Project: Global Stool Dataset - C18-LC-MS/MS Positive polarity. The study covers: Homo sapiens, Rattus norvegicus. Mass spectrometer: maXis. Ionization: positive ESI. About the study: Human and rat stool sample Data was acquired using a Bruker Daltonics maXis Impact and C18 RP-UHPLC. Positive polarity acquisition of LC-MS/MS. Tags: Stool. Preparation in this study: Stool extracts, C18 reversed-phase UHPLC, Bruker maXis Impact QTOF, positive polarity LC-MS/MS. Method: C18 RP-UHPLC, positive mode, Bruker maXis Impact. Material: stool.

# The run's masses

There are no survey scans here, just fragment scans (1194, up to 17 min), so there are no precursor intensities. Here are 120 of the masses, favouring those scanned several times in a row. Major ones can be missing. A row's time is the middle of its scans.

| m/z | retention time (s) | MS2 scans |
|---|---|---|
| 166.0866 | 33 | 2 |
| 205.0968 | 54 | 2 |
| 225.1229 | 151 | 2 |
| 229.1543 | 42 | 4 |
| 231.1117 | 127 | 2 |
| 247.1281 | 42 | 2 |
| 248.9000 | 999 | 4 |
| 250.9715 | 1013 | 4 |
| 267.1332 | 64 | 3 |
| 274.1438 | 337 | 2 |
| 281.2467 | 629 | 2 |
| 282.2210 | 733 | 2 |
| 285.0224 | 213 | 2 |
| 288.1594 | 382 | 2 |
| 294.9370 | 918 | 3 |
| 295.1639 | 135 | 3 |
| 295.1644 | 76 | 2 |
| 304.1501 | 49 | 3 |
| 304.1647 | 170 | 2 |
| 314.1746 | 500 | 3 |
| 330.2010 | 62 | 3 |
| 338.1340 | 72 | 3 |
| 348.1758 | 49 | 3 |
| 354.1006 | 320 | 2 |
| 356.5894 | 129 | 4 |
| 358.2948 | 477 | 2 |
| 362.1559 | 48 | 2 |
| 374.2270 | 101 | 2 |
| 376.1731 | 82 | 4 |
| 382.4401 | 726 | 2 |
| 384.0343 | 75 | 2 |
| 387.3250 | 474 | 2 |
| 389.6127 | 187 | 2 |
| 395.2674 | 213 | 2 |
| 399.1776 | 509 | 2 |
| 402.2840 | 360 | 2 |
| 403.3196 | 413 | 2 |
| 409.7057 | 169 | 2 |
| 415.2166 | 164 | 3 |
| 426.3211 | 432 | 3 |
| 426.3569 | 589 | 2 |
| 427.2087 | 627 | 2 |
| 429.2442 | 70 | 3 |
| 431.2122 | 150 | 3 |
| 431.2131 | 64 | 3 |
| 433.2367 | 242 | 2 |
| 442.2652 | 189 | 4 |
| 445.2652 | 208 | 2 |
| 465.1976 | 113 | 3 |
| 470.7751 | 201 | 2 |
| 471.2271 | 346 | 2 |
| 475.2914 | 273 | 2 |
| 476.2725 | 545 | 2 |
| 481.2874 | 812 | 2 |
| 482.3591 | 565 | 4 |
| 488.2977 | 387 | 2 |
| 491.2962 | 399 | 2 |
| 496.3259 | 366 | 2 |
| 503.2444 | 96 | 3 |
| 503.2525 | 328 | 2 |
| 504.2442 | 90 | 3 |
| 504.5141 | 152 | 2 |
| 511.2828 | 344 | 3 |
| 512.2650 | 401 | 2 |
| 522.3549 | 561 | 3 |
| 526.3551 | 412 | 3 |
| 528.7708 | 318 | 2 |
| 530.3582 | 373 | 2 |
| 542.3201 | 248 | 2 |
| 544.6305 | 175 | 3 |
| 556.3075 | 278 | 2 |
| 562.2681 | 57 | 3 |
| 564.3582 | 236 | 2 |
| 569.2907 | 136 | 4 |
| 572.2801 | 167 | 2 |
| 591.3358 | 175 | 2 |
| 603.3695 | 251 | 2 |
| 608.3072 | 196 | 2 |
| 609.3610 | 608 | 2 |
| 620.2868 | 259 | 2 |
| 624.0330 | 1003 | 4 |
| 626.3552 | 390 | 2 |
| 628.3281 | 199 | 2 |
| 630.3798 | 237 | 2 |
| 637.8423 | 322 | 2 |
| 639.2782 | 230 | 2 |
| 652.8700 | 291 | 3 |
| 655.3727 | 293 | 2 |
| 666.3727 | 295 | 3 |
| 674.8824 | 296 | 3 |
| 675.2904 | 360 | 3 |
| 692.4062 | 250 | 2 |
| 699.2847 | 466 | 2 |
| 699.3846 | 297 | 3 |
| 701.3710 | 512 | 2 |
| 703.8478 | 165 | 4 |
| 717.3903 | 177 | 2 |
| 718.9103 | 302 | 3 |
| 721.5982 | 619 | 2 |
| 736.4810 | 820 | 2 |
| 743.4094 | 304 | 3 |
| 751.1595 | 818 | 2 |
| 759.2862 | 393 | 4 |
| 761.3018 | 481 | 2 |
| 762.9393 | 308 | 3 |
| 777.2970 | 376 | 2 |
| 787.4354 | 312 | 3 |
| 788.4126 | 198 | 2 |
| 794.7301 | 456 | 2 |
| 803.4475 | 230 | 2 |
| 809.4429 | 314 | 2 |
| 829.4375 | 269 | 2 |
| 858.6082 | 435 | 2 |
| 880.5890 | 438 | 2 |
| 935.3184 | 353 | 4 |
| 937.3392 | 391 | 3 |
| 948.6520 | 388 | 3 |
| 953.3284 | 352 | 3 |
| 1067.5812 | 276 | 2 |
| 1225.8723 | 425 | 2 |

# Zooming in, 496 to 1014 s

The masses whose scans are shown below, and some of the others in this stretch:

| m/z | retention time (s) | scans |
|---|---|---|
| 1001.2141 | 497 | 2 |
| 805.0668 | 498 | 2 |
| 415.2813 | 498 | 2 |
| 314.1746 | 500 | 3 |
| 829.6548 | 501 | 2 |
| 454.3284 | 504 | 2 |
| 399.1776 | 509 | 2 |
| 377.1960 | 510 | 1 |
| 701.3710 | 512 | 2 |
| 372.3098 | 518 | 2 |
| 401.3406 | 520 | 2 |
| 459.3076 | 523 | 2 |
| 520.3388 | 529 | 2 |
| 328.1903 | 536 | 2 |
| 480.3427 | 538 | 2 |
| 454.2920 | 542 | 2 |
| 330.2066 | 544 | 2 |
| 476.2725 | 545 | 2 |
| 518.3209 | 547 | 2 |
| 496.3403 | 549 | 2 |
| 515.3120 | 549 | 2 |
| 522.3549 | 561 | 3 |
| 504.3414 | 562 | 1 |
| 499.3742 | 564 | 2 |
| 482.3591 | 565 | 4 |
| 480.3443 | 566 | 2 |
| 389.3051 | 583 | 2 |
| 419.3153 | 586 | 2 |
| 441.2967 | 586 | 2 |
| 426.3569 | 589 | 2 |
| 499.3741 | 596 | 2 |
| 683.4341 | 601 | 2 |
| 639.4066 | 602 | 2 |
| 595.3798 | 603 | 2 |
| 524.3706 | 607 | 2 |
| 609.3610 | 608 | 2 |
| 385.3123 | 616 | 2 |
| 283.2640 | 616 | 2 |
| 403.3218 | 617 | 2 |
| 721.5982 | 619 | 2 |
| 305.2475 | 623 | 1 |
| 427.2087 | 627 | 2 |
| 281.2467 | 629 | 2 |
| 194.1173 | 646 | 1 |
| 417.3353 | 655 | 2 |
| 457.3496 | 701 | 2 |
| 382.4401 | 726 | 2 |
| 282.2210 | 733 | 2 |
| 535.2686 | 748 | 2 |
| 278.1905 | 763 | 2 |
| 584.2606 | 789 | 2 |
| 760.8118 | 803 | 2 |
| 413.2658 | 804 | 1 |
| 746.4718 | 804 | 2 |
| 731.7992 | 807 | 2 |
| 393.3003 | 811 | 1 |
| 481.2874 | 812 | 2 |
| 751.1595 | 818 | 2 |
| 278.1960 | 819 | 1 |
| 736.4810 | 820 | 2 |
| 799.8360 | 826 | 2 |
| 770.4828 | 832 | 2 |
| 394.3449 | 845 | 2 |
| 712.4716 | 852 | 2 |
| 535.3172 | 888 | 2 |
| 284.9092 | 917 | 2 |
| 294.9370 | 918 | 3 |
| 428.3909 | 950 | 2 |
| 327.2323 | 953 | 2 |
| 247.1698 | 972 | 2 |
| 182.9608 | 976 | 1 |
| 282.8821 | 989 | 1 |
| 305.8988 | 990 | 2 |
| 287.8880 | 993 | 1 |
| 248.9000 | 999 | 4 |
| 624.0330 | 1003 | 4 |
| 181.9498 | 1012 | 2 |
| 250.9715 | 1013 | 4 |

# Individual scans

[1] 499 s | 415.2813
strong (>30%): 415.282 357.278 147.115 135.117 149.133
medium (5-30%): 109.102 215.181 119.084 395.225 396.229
[M+Na]+ of C24H40O4; probably Hyodeoxycholic acid, CC(CCC(=O)O)C1CCC2C3CC(O)C4CC(O)CCC4(C)C3CCC12C or a near isomer. (p = 0.78).
Assigned peaks: 415.282 precursor; 357.278 C24H37O2+; 149.133 C11H17+; 135.117 C10H15+; 109.102 C8H13+
Candidates for C24H40O4 [M+Na]+, with the chance of each: 1beta,3alpha-Dihydroxy-5beta-cholan-24-oic Acid, CC(CCC(=O)O)C1CCC2C3CCC4CC(O)CC(O)C4(C)C3CCC12C: 0.07; Hyodeoxycholic acid, CC(CCC(=O)O)C1CCC2C3CC(O)C4CC(O)CCC4(C)C3CCC12C: 0.07; 3beta,4beta-Dihydroxy-5beta-cholan-24-oic acid, CC(CCC(=O)O)C1CCC2C3CCC4C(O)C(O)CCC4(C)C3CCC12C: 0.06; ChenoDeoxyCholic acid, CC(CCC(=O)O)C1CCC2C3C(O)CC4CC(O)CCC4(C)C3CCC12C: 0.06; CC(CCC(=O)O)C1CCC2C3CCC4CC(O)CCC4(C)C3C(O)CC12C: 0.05; not listed: 0.69

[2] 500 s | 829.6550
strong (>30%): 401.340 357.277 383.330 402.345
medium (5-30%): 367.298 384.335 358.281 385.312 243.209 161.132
Fragments with one fitting formula: 161.132 C12H17+.

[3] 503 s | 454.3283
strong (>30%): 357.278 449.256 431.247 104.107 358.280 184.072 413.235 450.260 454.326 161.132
Fragments with one fitting formula: 161.132 C12H17+, 104.107 C5H14NO+.

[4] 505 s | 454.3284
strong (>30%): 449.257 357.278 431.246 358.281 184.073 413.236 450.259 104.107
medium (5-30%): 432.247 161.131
Fragments with one fitting formula: 104.107 C5H14NO+.

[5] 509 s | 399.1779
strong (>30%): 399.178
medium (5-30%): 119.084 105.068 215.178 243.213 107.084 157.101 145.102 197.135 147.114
Tentative composition C21H28NaO6+.

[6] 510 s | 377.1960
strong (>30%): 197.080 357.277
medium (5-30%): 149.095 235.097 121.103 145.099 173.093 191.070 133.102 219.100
Ion C21H29O6+, likely [M+H]+ of C21H28O6; structure open. (p = 0.75).
Assigned peaks: 235.097 C13H15O4+ (C8H14O2 lost); 219.100 C13H15O3+ (C8H14O3 lost); 197.080 C10H13O4+ (C11H16O2 lost); 191.070 C11H11O3+ (C10H18O3 lost); 149.095 C10H13O+; 133.102 C10H13+

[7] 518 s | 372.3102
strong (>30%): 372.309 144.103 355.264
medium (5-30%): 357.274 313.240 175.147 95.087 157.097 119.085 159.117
Tentative composition C21H42NO4+. Much of the strong signal is not assigned to this ion.

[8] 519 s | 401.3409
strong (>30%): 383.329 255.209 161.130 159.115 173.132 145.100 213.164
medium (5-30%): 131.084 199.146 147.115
[M+H-2H2O]+ of C27H48O4; probably 5beta-cholestane-3alpha,7alpha,12alpha,26-tetrol, CC(CO)CCCC(C)C1CCC2C3C(O)CC4CC(O)CCC4(C)C3CC(O)C12C or a near isomer. (p = 0.73). Likely class: Steroids and steroid derivatives.
Assigned peaks: 383.329 C27H43O+ (H2O lost); 255.209 C19H27+ (C8H18O2 lost); 213.164 C16H21+ (C11H24O2 lost); 199.146 C15H19+; 173.132 C13H17+; 159.115 C12H15+; 147.115 C11H15+; 145.100 C11H13+; 131.084 C10H11+
Candidates for C27H48O4 [M+H-2H2O]+, with the chance of each: 5beta-cholestane-3alpha,7alpha,12alpha,26-tetrol, CC(CO)CCCC(C)C1CCC2C3C(O)CC4CC(O)CCC4(C)C3CC(O)C12C: 0.23; not listed: 0.77

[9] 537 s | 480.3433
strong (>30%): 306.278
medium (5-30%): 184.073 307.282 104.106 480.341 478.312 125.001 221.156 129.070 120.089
Fragments with one fitting formula: 129.070 C10H9+, 104.106 C5H14NO+.

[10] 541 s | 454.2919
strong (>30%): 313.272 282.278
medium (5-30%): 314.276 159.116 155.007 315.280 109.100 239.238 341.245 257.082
Fragments are those of a lysophosphatidylethanolamine. Mass fits LPE 16:0, C21H44NO7P, as [M+H]+.
Assigned peaks: 341.245 C16H38O5P+ (C5H7NO2 lost); 313.272 C19H37O3+ (C2H8NO4P lost); 282.278 C18H36NO+ (C3H9O6P lost); 239.238 C16H31O+; 159.116 C12H15+; 109.100 C8H13+

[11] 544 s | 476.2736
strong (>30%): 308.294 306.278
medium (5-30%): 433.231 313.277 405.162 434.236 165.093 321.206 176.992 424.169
Comes out with scan 10, and together they fit one molecule, C21H44NO7P, as [M+H]+ there and [M+Na]+ here. Tentatively the lipid LPE 16:0 (C21H44NO7P, [M+Na]+). (p = 0.56).
Assigned peaks: 433.231 C19H39NaO7P+ (C2H5N lost); 321.206 C19H29O4+; 308.294 C20H38NO+; 306.278 C20H36NO+; 176.992 C3H7NaO5P+

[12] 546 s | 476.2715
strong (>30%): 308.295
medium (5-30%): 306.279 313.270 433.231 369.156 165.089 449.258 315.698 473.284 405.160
Elutes with scan 10, and the two masses fit one molecule, C21H44NO7P, as [M+H]+ there and [M+Na]+ here. Likely the lipid LPE 16:0 (C21H44NO7P, [M+Na]+). A better scan would help confirm this. (p = 0.72).
Assigned peaks: 433.231 C19H39NaO7P+ (C2H5N lost); 313.270 C19H37O3+ (C2H7NNaO4P lost); 308.295 C20H38NO+; 306.279 C20H36NO+; 165.089 C8H14NaO2+

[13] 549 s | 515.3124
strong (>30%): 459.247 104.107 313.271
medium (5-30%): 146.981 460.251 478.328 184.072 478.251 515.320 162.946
Mass differences fit C4H8 to 459.247. Fragments with one fitting formula: 104.107 C5H14NO+.

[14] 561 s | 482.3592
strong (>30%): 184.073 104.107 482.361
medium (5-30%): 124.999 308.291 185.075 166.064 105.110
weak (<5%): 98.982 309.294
Tentative: LPC O-16:0 (C24H52NO6P, [M+H]+).
Assigned peaks: 482.361 precursor; 184.073 C5H15NO4P+; 124.999 C2H6O4P+; 104.107 C5H14NO+

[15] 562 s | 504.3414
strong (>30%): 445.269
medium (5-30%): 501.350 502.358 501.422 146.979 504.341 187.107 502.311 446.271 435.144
Appears at about the same time as scan 14, and together they fit one molecule, C24H52NO6P, as [M+H]+ there and [M+Na]+ here. That would make the ion C24H52NNaO6P+.

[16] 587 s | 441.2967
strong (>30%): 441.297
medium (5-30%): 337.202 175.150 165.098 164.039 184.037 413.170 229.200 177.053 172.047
Tentative composition C26H42NaO4+. This ion alone may not settle the call.

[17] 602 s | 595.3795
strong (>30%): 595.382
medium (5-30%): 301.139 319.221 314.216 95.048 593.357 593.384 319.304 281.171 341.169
Not annotated.

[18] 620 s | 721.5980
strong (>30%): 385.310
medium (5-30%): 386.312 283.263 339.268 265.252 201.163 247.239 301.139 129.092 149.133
Fragments with one fitting formula: 149.133 C11H17+.

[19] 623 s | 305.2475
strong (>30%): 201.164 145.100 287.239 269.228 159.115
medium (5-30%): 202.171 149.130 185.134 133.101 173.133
Ion formula C20H33O2+; adduct and structure open. Much of the strong signal is not assigned to this ion.

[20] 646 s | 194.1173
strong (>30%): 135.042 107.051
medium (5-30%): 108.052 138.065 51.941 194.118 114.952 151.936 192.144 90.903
Ion formula C11H16NO2+; adduct and structure open. A better scan would help confirm this. Much of the strong signal is not assigned to this ion.

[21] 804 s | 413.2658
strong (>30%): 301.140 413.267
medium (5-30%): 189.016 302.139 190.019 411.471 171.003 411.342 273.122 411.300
Ion C24H38NaO4+, likely [M+Na]+ of C24H38O4; structure open. (p = 0.85).
Assigned peaks: 413.267 precursor; 301.140 C16H22NaO4+ (C8H16 lost)
Candidates for C24H38O4 [M+Na]+, with the chance of each: Dioctyl Phthalate, CCCCCCCCOC(=O)c1ccccc1C(=O)OCCCCCCCC: 0.28; Diisooctyl phthalate, CC(C)CCCCCOC(=O)c1ccccc1C(=O)OCCCCCC(C)C: 0.10; not listed: 0.62

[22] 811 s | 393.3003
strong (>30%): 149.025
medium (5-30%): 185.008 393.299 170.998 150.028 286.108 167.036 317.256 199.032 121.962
Tentative composition C24H41O4+. A better scan would help confirm this. Much of the strong signal is not assigned to this ion.

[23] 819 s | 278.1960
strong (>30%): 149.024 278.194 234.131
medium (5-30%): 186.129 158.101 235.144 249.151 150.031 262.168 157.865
No annotation.

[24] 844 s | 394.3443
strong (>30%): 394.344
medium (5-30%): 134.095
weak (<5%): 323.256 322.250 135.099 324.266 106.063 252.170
Likely DODPA, CC(C)(C)CC(C)(C)c1ccc(Nc2ccc(C(C)(C)CC(C)(C)C)cc2)cc1 (C28H43N, [M+H]+). (p = 0.71).
Assigned peaks: 394.344 precursor; 324.266 C23H34N+ from *C(C)(C)c1ccc(Nc2ccc(C(C)(C)CC(C)(C)C)cc2)cc1; 322.250 C23H32N+ from *C(C)(C)c1ccc(Nc2ccc(C(C)(C)CC(C)(C)C)cc2)cc1; 134.095 C9H12N+
Candidates for C28H43N [M+H]+, with the chance of each: DODPA, CC(C)(C)CC(C)(C)c1ccc(Nc2ccc(C(C)(C)CC(C)(C)C)cc2)cc1: 0.71; CCCCCC(C)(C)c1ccc(Nc2ccc(C(C)(C)CCCCC)cc2)cc1: 0.12; CCC(C)(C)C(C)(C)c1ccc(Nc2ccc(C(C)(C)C(C)(C)CC)cc2)cc1: 0.04; not listed: 0.13

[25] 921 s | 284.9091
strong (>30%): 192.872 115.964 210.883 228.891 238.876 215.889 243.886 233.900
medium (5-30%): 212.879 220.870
Likely inorganic or metal-containing ion. (p = 0.80)

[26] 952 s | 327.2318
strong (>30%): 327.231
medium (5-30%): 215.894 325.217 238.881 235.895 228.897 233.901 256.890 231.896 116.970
Tentative composition C22H31O2+.

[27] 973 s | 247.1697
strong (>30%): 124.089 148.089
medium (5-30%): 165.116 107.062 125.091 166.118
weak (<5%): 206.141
The ion at 124.089 would be the monomer if this is a proton-bound dimer. Ranked ion formulas (unconfirmed): C16H23O2+, score 0.52.

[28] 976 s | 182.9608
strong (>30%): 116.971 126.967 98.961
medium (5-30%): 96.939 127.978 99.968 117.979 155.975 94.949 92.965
Likely inorganic or metal-containing ion. (p = 0.80)

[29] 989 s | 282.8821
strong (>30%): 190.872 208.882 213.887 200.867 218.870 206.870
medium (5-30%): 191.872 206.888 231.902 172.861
Likely inorganic or metal-containing ion. (p = 0.80)

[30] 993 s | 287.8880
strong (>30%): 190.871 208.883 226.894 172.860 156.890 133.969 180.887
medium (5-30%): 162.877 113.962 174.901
Tentative composition C4H5Cl2KNO5S+. A better scan would help confirm this. Much of the strong signal is not assigned to this ion.

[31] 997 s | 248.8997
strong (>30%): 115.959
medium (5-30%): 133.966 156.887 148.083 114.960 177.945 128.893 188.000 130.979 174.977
Likely inorganic or metal-containing ion. A better scan would help confirm this. (p = 0.78)

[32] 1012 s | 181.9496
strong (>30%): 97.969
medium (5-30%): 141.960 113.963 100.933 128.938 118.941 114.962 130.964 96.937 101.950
Likely inorganic or metal-containing ion. (p = 0.80)

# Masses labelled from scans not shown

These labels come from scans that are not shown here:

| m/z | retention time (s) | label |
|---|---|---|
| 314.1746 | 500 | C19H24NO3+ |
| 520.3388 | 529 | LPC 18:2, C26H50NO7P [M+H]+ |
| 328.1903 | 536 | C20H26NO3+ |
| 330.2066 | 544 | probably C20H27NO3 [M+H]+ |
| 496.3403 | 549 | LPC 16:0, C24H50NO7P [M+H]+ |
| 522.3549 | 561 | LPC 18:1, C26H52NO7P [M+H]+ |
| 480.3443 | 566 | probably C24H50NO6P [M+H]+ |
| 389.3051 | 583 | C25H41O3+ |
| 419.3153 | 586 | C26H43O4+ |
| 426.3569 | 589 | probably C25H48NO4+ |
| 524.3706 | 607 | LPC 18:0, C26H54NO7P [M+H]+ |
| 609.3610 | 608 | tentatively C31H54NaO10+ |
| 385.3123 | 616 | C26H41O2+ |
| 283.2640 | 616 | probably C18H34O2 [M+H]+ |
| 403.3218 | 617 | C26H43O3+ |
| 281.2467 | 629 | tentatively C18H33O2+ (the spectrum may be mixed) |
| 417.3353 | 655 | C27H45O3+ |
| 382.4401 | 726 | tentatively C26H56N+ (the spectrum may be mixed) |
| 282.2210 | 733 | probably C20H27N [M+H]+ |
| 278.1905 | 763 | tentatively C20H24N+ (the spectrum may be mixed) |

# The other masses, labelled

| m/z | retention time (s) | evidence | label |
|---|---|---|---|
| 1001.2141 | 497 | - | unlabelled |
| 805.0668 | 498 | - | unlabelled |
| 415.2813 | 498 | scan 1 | likely Hyodeoxycholic acid or an isomer, C24H40O4 [M+Na]+ |
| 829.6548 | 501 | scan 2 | unlabelled |
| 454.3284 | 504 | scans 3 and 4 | unlabelled |
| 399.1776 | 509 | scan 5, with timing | probably [M+Na]+ of the molecule that gives 377.1960 (C21H28O6) |
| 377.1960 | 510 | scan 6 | probably C21H28O6 [M+H]+ |
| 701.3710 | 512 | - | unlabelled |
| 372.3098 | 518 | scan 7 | tentatively C21H42NO4+ (the spectrum may be mixed) |
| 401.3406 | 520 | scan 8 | likely 5beta-cholestane-3alpha,7alpha,12alpha,26-tetrol or an isomer, C27H48O4 [M+H-2H2O]+ |
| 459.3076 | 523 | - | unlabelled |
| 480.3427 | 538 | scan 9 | unlabelled |
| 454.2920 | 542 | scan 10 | LPE 16:0, C21H44NO7P [M+H]+ |
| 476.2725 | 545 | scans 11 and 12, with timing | probably [M+Na]+ of the molecule that gives 454.2920 (LPE 16:0) |
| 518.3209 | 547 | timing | probably [M+Na]+ of the molecule that gives 496.3403 (LPC 16:0) |
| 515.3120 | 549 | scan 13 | unlabelled |
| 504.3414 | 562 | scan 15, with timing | probably [M+Na]+ of the molecule that gives 482.3591 (tentatively LPC O-16:0 or an isomer) |
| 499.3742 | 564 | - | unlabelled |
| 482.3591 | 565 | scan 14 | tentatively LPC O-16:0 or an isomer, C24H52NO6P [M+H]+ |
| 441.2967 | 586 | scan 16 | tentatively C26H42NaO4+ |
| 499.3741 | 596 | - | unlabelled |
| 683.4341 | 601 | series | probably a PEG-type polymer or detergent, in a series 44.026 Da apart in neutral mass |
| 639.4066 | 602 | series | probably a PEG-type polymer or detergent, in a series 44.026 Da apart in neutral mass |
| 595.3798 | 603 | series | probably a PEG-type polymer or detergent, in a series 44.026 Da apart in neutral mass |
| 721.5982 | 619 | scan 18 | unlabelled |
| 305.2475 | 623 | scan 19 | probably C20H33O2+ (the spectrum may be mixed) |
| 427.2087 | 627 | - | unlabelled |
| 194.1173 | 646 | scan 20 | probably C11H16NO2+ (the spectrum may be mixed) |
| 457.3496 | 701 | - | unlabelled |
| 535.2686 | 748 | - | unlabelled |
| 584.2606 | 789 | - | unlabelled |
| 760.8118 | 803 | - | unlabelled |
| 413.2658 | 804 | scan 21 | probably C24H38O4 [M+Na]+ |
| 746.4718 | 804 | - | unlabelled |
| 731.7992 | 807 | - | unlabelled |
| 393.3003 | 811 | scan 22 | tentatively C24H41O4+ (the spectrum may be mixed) |
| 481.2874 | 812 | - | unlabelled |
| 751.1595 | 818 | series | probably a PEG-type polymer or detergent, in a series 44.026 Da apart in neutral mass |
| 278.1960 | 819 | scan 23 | unlabelled |
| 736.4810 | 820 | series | probably a PEG-type polymer or detergent, in a series 44.026 Da apart in neutral mass |
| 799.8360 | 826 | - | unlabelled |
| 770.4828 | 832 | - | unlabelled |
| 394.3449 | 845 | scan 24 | likely DODPA, C28H43N [M+H]+, usually a lab contaminant |
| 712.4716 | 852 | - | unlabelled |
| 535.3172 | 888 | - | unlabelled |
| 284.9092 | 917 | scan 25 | probably an inorganic or metal-containing ion |
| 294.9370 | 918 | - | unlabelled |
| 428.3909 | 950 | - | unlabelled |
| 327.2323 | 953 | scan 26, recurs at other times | tentatively C22H31O2+ (perhaps background, or a peak's tail) |
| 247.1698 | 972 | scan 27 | unlabelled |
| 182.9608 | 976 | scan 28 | probably an inorganic or metal-containing ion |
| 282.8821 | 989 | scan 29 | probably an inorganic or metal-containing ion |
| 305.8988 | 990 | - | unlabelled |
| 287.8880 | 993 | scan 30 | tentatively C4H5Cl2KNO5S+ (the spectrum may be mixed) |
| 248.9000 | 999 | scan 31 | probably an inorganic or metal-containing ion |
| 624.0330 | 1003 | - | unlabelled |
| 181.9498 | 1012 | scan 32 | probably an inorganic or metal-containing ion |
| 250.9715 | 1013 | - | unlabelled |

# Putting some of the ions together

- At 510 s, 2 masses probably come from one molecule, C21H28O6: 377.1960 [M+H]+ and 399.1776 [M+Na]+.
- At 542 s, 2 masses probably come from one molecule, LPE 16:0 (C21H44NO7P): 454.2920 [M+H]+ and 476.2725 [M+Na]+.
- At 549 s, 2 masses probably come from one molecule, LPC 16:0 (C24H50NO7P): 496.3403 [M+H]+ and 518.3209 [M+Na]+.
- At 565 s, 2 masses probably come from one molecule, tentatively LPC O-16:0 or an isomer (C24H52NO6P): 482.3591 [M+H]+ and 504.3414 [M+Na]+.